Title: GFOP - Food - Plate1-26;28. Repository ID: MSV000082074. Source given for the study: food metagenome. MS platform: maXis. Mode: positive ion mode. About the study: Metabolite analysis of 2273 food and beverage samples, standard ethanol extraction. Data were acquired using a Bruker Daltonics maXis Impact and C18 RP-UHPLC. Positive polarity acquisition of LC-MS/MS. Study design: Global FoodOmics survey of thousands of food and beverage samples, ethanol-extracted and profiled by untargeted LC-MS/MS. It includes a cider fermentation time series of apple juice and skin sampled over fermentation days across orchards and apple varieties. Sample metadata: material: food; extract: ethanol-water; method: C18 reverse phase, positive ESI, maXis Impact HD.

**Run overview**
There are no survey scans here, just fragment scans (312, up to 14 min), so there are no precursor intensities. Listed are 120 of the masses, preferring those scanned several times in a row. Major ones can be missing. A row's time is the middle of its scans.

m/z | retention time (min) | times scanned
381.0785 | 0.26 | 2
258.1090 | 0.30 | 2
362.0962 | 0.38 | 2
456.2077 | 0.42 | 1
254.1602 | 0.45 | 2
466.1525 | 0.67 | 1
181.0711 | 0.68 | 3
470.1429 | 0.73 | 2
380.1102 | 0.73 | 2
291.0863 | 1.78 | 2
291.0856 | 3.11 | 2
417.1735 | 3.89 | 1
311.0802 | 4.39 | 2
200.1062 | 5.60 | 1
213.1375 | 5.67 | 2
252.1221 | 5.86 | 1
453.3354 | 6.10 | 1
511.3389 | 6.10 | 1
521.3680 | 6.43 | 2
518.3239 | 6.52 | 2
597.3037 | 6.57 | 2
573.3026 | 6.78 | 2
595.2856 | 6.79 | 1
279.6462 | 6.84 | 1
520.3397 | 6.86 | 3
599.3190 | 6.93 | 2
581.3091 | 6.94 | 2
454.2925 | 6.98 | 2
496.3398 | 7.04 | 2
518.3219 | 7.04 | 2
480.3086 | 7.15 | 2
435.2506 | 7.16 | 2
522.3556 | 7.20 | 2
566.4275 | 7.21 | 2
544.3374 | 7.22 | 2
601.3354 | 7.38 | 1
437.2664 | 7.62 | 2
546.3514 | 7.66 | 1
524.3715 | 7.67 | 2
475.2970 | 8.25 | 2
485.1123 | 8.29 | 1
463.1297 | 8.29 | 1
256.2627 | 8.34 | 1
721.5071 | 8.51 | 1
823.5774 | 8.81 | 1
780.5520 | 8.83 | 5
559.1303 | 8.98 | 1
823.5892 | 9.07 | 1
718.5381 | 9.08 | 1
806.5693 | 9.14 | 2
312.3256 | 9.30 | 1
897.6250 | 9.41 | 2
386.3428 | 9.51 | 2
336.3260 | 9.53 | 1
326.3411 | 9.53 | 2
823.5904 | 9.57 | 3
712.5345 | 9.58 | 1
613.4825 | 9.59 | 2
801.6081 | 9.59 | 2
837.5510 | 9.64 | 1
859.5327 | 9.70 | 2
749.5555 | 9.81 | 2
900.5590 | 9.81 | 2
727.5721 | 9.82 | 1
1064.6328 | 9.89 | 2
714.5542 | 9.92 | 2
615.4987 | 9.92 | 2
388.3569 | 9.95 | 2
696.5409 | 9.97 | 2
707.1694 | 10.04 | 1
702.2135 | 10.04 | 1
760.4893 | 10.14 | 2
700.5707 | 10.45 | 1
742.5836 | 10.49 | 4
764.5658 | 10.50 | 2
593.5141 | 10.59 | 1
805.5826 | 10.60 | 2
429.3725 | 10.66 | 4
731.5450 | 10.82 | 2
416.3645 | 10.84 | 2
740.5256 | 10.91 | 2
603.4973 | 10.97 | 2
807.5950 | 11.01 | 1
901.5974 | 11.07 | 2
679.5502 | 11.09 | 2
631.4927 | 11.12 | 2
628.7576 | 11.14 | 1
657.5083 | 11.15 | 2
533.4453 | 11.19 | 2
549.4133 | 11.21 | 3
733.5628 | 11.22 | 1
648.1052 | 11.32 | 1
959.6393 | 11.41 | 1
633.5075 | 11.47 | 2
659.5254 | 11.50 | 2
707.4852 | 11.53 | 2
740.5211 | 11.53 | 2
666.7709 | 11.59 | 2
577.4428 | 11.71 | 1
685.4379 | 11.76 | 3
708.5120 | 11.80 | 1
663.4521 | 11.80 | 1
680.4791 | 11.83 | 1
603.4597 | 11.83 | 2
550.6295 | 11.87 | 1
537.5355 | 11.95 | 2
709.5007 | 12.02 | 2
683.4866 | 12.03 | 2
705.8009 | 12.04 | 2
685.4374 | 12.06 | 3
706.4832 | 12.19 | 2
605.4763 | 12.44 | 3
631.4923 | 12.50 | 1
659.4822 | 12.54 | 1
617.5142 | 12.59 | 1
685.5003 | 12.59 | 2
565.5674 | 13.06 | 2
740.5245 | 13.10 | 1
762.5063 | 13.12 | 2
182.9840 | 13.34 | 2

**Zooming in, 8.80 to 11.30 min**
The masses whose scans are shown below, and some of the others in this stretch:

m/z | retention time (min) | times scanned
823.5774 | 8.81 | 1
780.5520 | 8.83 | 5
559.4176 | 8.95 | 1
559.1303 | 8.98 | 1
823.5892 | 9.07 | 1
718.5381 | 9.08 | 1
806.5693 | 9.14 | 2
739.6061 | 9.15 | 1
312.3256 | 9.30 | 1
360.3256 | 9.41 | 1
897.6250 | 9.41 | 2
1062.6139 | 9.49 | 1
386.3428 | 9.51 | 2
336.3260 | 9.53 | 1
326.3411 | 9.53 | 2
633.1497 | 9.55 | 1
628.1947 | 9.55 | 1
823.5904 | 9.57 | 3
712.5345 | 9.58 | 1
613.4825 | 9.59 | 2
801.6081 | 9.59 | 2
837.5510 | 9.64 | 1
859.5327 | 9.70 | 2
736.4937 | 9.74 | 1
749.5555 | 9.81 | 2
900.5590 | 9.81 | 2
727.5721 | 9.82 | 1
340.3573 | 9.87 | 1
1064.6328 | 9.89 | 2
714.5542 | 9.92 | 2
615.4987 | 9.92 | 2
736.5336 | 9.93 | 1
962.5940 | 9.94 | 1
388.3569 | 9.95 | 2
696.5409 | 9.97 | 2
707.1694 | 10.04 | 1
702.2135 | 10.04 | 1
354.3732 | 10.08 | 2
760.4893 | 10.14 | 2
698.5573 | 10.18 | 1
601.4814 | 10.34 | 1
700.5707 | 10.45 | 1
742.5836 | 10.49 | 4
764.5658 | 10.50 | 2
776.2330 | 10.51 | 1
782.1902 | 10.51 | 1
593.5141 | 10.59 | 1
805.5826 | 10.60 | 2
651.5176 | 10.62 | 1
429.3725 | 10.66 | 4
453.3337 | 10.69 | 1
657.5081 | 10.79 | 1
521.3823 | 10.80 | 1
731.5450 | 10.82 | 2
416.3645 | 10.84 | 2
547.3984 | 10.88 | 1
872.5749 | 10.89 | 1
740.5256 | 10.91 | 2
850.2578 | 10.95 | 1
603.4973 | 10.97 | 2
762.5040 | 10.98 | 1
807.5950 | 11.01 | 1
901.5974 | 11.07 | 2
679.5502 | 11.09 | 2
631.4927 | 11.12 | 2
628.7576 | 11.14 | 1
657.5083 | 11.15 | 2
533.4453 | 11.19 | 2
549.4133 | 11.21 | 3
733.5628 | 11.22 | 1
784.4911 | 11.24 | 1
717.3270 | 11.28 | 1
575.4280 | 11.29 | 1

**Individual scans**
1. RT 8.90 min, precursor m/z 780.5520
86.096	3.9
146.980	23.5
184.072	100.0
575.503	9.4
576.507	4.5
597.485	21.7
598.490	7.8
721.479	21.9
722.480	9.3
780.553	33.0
Best ion formula, uncertain: C42H80NNaO8P+. (p = 0.62)

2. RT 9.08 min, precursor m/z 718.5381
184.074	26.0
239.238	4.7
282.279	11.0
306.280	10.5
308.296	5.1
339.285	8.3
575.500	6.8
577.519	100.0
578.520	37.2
The ion is C39H77NO8P+. A better scan would help confirm this.

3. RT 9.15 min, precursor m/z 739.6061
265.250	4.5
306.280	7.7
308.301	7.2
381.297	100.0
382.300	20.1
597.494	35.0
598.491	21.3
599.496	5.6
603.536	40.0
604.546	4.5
Best ion formula, uncertain: C42H84NaO8+. A better scan would help confirm this.

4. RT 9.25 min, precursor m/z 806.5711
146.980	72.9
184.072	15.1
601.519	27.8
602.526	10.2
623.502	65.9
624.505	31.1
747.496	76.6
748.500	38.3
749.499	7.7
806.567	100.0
Mass differences fit C3H9N to 747.496. No confident formula. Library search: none.

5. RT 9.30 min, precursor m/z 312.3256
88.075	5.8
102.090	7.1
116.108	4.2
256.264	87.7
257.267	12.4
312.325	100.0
The ion is C20H42NO+. A better scan would help confirm this.

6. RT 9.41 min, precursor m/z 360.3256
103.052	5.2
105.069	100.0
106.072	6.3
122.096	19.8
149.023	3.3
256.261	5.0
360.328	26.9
[M+H]+ of C24H41NO; probably C16 0 N-Acyl 2-phenylethylamine, CCCCCCCCCCCCCCCC(=O)NCCc1ccccc1 or a near isomer. (p = 0.80) Likely class: Fatty Acyls.

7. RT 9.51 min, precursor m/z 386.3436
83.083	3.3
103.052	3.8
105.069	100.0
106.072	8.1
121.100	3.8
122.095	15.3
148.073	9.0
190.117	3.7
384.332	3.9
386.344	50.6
Small ions: 122.095 C8H12N+, 105.069 C8H9+. Formula candidates: C26H44NO+, score 0.50; C23H48NOS+, score 0.10. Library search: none.

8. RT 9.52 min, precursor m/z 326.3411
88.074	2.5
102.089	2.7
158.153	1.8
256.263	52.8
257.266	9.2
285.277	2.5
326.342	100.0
Formula candidates: C21H44NO+, score 0.79. The first would be C21H43NO as [M+H]+. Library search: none.

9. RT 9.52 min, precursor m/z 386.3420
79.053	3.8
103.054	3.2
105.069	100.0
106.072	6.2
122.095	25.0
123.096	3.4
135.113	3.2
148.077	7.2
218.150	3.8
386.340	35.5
A weak lead: FA 18:1 amide of phenethylamine, C26H43NO, [M+H]+. (p = 0.52)

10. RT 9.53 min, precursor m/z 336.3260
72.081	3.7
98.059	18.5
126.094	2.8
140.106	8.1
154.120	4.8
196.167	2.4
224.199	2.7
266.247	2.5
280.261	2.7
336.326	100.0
Mass differences fit C4H8 to 280.261. Small ions: 140.106 C8H14NO+. Formula candidates: C22H42NO+, score 0.75. The first would be C22H41NO as [M+H]+. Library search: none.

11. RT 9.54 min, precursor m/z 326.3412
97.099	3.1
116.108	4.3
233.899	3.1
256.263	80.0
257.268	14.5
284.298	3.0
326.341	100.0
C21H44NO+; most likely C21H43NO as [M+H]+. No structure assigned. (p = 0.99).
Chance of each structure for C21H43NO [M+H]+: amylamine-C16:0, CCCCCCCCCCCCCCCC(=O)NCCCCC (16%); N-(3-methylbutyl)hexadecanamide, CCCCCCCCCCCCCCCC(=O)NCCC(C)C (10%); CCCCCCCCCCCCCCCC(=O)NCC(C)CC (in silico) (6%); something else (68%)

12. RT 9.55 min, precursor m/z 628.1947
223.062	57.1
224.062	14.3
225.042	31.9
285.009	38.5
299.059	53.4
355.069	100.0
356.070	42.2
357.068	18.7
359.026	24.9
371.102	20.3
Likely siloxane background ion. (p = 0.95)

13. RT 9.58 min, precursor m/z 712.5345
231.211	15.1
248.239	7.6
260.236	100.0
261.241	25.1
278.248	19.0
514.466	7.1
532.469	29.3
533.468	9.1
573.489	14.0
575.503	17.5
Mass differences fit C6H12O6 to 532.469. A weak lead: HexCer 34:3;O3, C40H73NO9, [M+H]+. (p = 0.58)

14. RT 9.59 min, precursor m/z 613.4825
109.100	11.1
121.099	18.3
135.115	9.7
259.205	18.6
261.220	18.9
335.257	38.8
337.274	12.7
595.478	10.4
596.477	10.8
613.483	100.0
Small ions: 109.100 C8H13+. No confident formula. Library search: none.

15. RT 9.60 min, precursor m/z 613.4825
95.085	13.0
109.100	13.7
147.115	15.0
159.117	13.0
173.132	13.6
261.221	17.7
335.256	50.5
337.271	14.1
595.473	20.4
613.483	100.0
Small ions: 173.132 C13H17+, 159.117 C12H15+, 147.115 C11H15+, 109.100 C8H13+, 95.085 C7H11+. No confident formula. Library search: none.

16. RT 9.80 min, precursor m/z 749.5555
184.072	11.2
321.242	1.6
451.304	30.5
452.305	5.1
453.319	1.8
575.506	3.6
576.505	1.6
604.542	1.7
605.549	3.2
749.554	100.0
Formula candidates: C41H79N2NaO6P+, score 0.14. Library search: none.

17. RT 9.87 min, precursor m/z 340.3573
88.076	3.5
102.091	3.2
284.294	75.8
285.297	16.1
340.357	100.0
Mass differences fit C4H8 to 284.294. Formula candidates: C22H46NO+, score 0.82. The first would be C22H45NO as [M+H]+. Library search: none.

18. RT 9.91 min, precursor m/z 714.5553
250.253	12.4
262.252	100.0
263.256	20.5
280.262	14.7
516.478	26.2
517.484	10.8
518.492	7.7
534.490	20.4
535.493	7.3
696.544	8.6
Mass differences fit C6H12O6 to 534.490. A weak lead: HexCer 34:2;O3, C40H75NO9, [M+H]+. (p = 0.53)

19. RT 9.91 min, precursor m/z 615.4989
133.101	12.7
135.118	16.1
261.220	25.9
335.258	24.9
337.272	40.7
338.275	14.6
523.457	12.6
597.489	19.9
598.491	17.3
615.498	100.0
The ion is C39H67O5+. A better scan would help confirm this.

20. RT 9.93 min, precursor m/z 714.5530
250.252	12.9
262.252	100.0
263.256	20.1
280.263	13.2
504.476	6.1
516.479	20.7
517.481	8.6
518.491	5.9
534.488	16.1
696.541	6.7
Mass differences fit C6H12O6 to 534.488. A weak lead: HexCer 34:2;O3, C40H75NO9, [M+H]+. (p = 0.53)

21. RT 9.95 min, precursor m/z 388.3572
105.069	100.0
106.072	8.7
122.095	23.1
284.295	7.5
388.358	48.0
[M+H]+ of C26H45NO; a weak lead is N-(2-phenylethyl)octadecanamide, CCCCCCCCCCCCCCCCCC(=O)NCCc1ccccc1 or something close to it. The candidate was generated in silico. (p = 0.68)

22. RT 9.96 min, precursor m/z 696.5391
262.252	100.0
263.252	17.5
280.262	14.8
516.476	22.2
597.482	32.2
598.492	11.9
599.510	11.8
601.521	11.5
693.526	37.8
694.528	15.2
Elutes with scan 18, and the two masses fit one molecule, C40H75NO9, as [M+H]+ there and [M+H-H2O]+ here. From this scan alone: A weak lead: HexCer 34:3;O2, C40H73NO8, [M+H]+. (p = 0.64)

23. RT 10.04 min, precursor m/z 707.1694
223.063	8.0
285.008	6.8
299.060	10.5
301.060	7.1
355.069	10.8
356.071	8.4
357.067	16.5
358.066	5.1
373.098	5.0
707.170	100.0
Likely siloxane background ion. A better scan would help confirm this. (p = 0.93)

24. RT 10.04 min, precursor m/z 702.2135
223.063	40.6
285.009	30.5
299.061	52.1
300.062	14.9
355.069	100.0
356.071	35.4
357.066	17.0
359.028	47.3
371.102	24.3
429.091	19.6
Likely siloxane background ion. (p = 0.95)

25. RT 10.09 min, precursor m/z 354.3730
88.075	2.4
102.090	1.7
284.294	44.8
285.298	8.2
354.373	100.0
Small ions: 88.075 C4H10NO+. Formula candidates: C23H48NO+, score 0.83. The first would be C23H47NO as [M+H]+. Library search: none.

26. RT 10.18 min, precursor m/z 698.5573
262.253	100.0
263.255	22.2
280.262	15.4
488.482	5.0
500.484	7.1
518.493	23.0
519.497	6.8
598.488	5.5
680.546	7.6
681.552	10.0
Mass differences fit C6H12O6 to 518.493. Best ion formula, uncertain: C40H76NO8+. A better scan would help confirm this.

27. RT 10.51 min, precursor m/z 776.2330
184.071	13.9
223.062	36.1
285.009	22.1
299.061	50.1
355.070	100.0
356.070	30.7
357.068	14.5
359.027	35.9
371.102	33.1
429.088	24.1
Likely siloxane background ion. (p = 0.95)

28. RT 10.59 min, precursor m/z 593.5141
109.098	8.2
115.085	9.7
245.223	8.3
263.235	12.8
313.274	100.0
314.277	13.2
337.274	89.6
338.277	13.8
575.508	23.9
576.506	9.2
Small ions: 115.085 C5H11N2O+. No confident formula. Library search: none.

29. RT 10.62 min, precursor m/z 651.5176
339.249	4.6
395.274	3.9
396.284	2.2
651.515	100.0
Best ion formula, uncertain: C39H71O7+. (p = 0.84).
Chance of each structure for C39H70O7 [M+H]+: CCCCCCCCCCCCCCCC(=O)OCC(OC(=O)CCCCCCCCCCCCCCC)C1OC(=O)C(C)=C1O (22%); CCCCCCCCCCCCCCCC(=O)OCC(O)C1(OC(=O)CCCCCCCCCCCCCCC)C(=O)CCC1=O (5%); something else (73%)

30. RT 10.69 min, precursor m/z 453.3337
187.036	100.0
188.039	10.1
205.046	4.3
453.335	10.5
Best ion formula, uncertain: C28H46NaO3+. (p = 0.58).
Chance of each structure for C28H46O3 [M+Na]+: Cc1c(O)cc2c(c1C=O)OC(C)(CCCC(C)CCCC(C)CCCC(C)C)CC2 (11%); Cc1cc(O)c(C=O)c2c1OC(C)(CCCC(C)CCCC(C)CCCC(C)C)CC2 (10%); CC(=O)c1c(O)ccc2c1OC(C)(CCCC(C)CCCC(C)CCCC(C)C)CC2 (6%); CC(=O)c1cc2c(cc1O)OC(C)(CCCC(C)CCCC(C)CCCC(C)C)CC2 (4%); something else (69%)

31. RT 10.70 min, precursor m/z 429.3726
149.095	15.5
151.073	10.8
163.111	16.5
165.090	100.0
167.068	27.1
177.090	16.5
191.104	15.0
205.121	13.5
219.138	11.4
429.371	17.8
Best ion formula, uncertain: C29H49O2+. (p = 0.58)

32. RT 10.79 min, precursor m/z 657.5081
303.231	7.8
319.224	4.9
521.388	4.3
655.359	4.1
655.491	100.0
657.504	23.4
Best ion formula, uncertain: C39H70NaO6+. A better scan would help confirm this.

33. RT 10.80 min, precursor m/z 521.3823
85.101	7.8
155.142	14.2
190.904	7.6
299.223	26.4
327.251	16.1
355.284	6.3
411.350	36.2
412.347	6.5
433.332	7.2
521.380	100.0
Best ion formula, uncertain: C29H54NaO6+. A better scan would help confirm this.

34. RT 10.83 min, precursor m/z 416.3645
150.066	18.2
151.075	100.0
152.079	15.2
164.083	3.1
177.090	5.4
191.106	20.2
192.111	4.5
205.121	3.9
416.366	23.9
Formula candidates: C24H51NO2P+, score 0.11. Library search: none.

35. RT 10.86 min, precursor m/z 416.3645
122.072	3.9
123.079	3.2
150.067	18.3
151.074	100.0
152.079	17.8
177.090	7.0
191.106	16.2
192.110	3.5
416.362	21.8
Formula candidates: C24H51NO2P+, score 0.08. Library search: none.

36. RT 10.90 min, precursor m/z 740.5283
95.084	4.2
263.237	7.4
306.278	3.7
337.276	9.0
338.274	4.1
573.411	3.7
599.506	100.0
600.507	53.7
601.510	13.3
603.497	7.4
Mass differences fit C2H8NO4P to 599.506. The ion is C41H75NO8P+.

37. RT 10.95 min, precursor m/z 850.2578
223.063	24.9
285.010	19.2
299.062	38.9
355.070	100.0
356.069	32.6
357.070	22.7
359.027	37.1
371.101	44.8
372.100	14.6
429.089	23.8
Likely siloxane background ion. (p = 0.95)

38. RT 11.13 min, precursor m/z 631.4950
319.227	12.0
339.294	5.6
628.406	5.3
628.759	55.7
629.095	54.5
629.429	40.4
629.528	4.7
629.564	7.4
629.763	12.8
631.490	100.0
Best ion formula, uncertain: C37H68NaO6+. Much of the strong signal is not assigned to this ion.

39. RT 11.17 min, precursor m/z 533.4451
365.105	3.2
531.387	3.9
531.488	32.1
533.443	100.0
The ion is C34H58N2NaO+. Another ion of the same compound would help confirm this.

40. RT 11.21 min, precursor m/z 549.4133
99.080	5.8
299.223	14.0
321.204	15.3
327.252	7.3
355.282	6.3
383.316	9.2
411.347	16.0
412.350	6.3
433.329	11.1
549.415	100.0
Small ions: 99.080 C6H11O+. No confident formula. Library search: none.

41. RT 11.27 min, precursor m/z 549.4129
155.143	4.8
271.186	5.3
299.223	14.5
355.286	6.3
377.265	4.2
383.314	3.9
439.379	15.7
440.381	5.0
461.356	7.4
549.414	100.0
Small ions: 155.143 C10H19O+. No confident formula. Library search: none.

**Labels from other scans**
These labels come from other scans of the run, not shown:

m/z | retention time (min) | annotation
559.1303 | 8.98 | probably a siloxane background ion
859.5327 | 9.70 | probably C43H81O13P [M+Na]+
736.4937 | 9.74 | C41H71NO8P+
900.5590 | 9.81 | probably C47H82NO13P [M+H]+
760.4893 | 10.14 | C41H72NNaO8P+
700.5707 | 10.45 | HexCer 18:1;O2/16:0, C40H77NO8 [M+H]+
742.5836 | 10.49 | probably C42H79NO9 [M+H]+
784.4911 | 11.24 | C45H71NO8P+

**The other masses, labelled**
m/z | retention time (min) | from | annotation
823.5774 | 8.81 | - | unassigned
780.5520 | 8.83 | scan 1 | tentatively C42H80NNaO8P+
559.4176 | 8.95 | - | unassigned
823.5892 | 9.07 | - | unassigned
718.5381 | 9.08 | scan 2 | probably C39H77NO8P+
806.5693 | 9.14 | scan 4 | unassigned
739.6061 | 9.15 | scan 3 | tentatively C42H84NaO8+
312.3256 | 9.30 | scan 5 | probably C20H42NO+
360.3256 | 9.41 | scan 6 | likely C16 0 N-Acyl 2-phenylethylamine or an isomer, C24H41NO [M+H]+
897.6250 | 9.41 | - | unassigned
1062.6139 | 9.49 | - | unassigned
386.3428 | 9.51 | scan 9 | tentatively FA 18:1 amide of phenethylamine, C26H43NO [M+H]+
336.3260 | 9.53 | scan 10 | unassigned
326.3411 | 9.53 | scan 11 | probably C21H43NO [M+H]+
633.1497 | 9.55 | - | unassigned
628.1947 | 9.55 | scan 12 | probably a siloxane background ion
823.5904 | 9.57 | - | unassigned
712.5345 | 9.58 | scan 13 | tentatively HexCer 34:3;O3, C40H73NO9 [M+H]+
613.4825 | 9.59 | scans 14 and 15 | unassigned
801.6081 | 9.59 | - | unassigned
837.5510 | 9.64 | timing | probably [M+H]+ of the molecule that gives 859.5327 (C43H81O13P)
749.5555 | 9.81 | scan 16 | unassigned
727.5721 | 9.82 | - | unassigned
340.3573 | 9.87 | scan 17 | unassigned
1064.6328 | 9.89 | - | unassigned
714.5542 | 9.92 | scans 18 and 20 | tentatively HexCer 34:2;O3, C40H75NO9 [M+H]+
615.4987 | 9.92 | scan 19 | probably C39H67O5+
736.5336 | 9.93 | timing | probably [M+Na]+ of the molecule that gives 714.5542 (tentatively HexCer 34:2;O3)
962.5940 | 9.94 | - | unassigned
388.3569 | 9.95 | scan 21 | tentatively N-(2-phenylethyl)octadecanamide or an isomer, C26H45NO [M+H]+
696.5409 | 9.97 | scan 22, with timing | tentatively HexCer 34:3;O2, C40H73NO8 [M+H]+, though it may just be [M+H-H2O]+ of the molecule that gives 714.5542 (tentatively HexCer 34:2;O3)
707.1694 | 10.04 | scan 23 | probably a siloxane background ion
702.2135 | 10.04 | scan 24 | probably a siloxane background ion
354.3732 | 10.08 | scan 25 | unassigned
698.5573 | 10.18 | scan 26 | tentatively C40H76NO8+
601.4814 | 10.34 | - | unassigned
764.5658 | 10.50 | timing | probably [M+Na]+ of the molecule that gives 742.5836 (C42H79NO9)
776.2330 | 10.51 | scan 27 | probably a siloxane background ion
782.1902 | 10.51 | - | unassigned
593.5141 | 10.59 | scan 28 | unassigned
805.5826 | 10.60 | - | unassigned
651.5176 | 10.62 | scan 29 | tentatively C39H71O7+
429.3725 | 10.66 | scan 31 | tentatively C29H49O2+
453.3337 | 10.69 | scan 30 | tentatively C28H46NaO3+
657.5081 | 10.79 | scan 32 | tentatively C39H70NaO6+
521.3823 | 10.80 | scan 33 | tentatively C29H54NaO6+
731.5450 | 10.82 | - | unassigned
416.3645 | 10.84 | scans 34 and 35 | unassigned
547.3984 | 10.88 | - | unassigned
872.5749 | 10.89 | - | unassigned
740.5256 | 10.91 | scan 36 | probably C41H75NO8P+
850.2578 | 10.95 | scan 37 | probably a siloxane background ion
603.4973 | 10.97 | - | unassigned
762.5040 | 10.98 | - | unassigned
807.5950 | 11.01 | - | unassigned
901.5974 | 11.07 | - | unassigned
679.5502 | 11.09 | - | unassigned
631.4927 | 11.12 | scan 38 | tentatively C37H68NaO6+ (the spectrum may be mixed)
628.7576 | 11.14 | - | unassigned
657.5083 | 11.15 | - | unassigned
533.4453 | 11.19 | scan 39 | probably C34H58N2NaO+
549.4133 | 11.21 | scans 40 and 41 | unassigned
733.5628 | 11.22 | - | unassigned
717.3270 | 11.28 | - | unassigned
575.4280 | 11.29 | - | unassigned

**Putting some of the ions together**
- At 9.70 min, 2 masses probably come from one molecule, C43H81O13P: 859.5327 [M+Na]+ and 837.5510 [M+H]+.
- At 9.92 min, 2 masses probably come from one molecule, tentatively HexCer 34:2;O3 (C40H75NO9): 714.5542 [M+H]+ and 736.5336 [M+Na]+.
- At 10.49 min, 2 masses probably come from one molecule, C42H79NO9: 742.5836 [M+H]+ and 764.5658 [M+Na]+.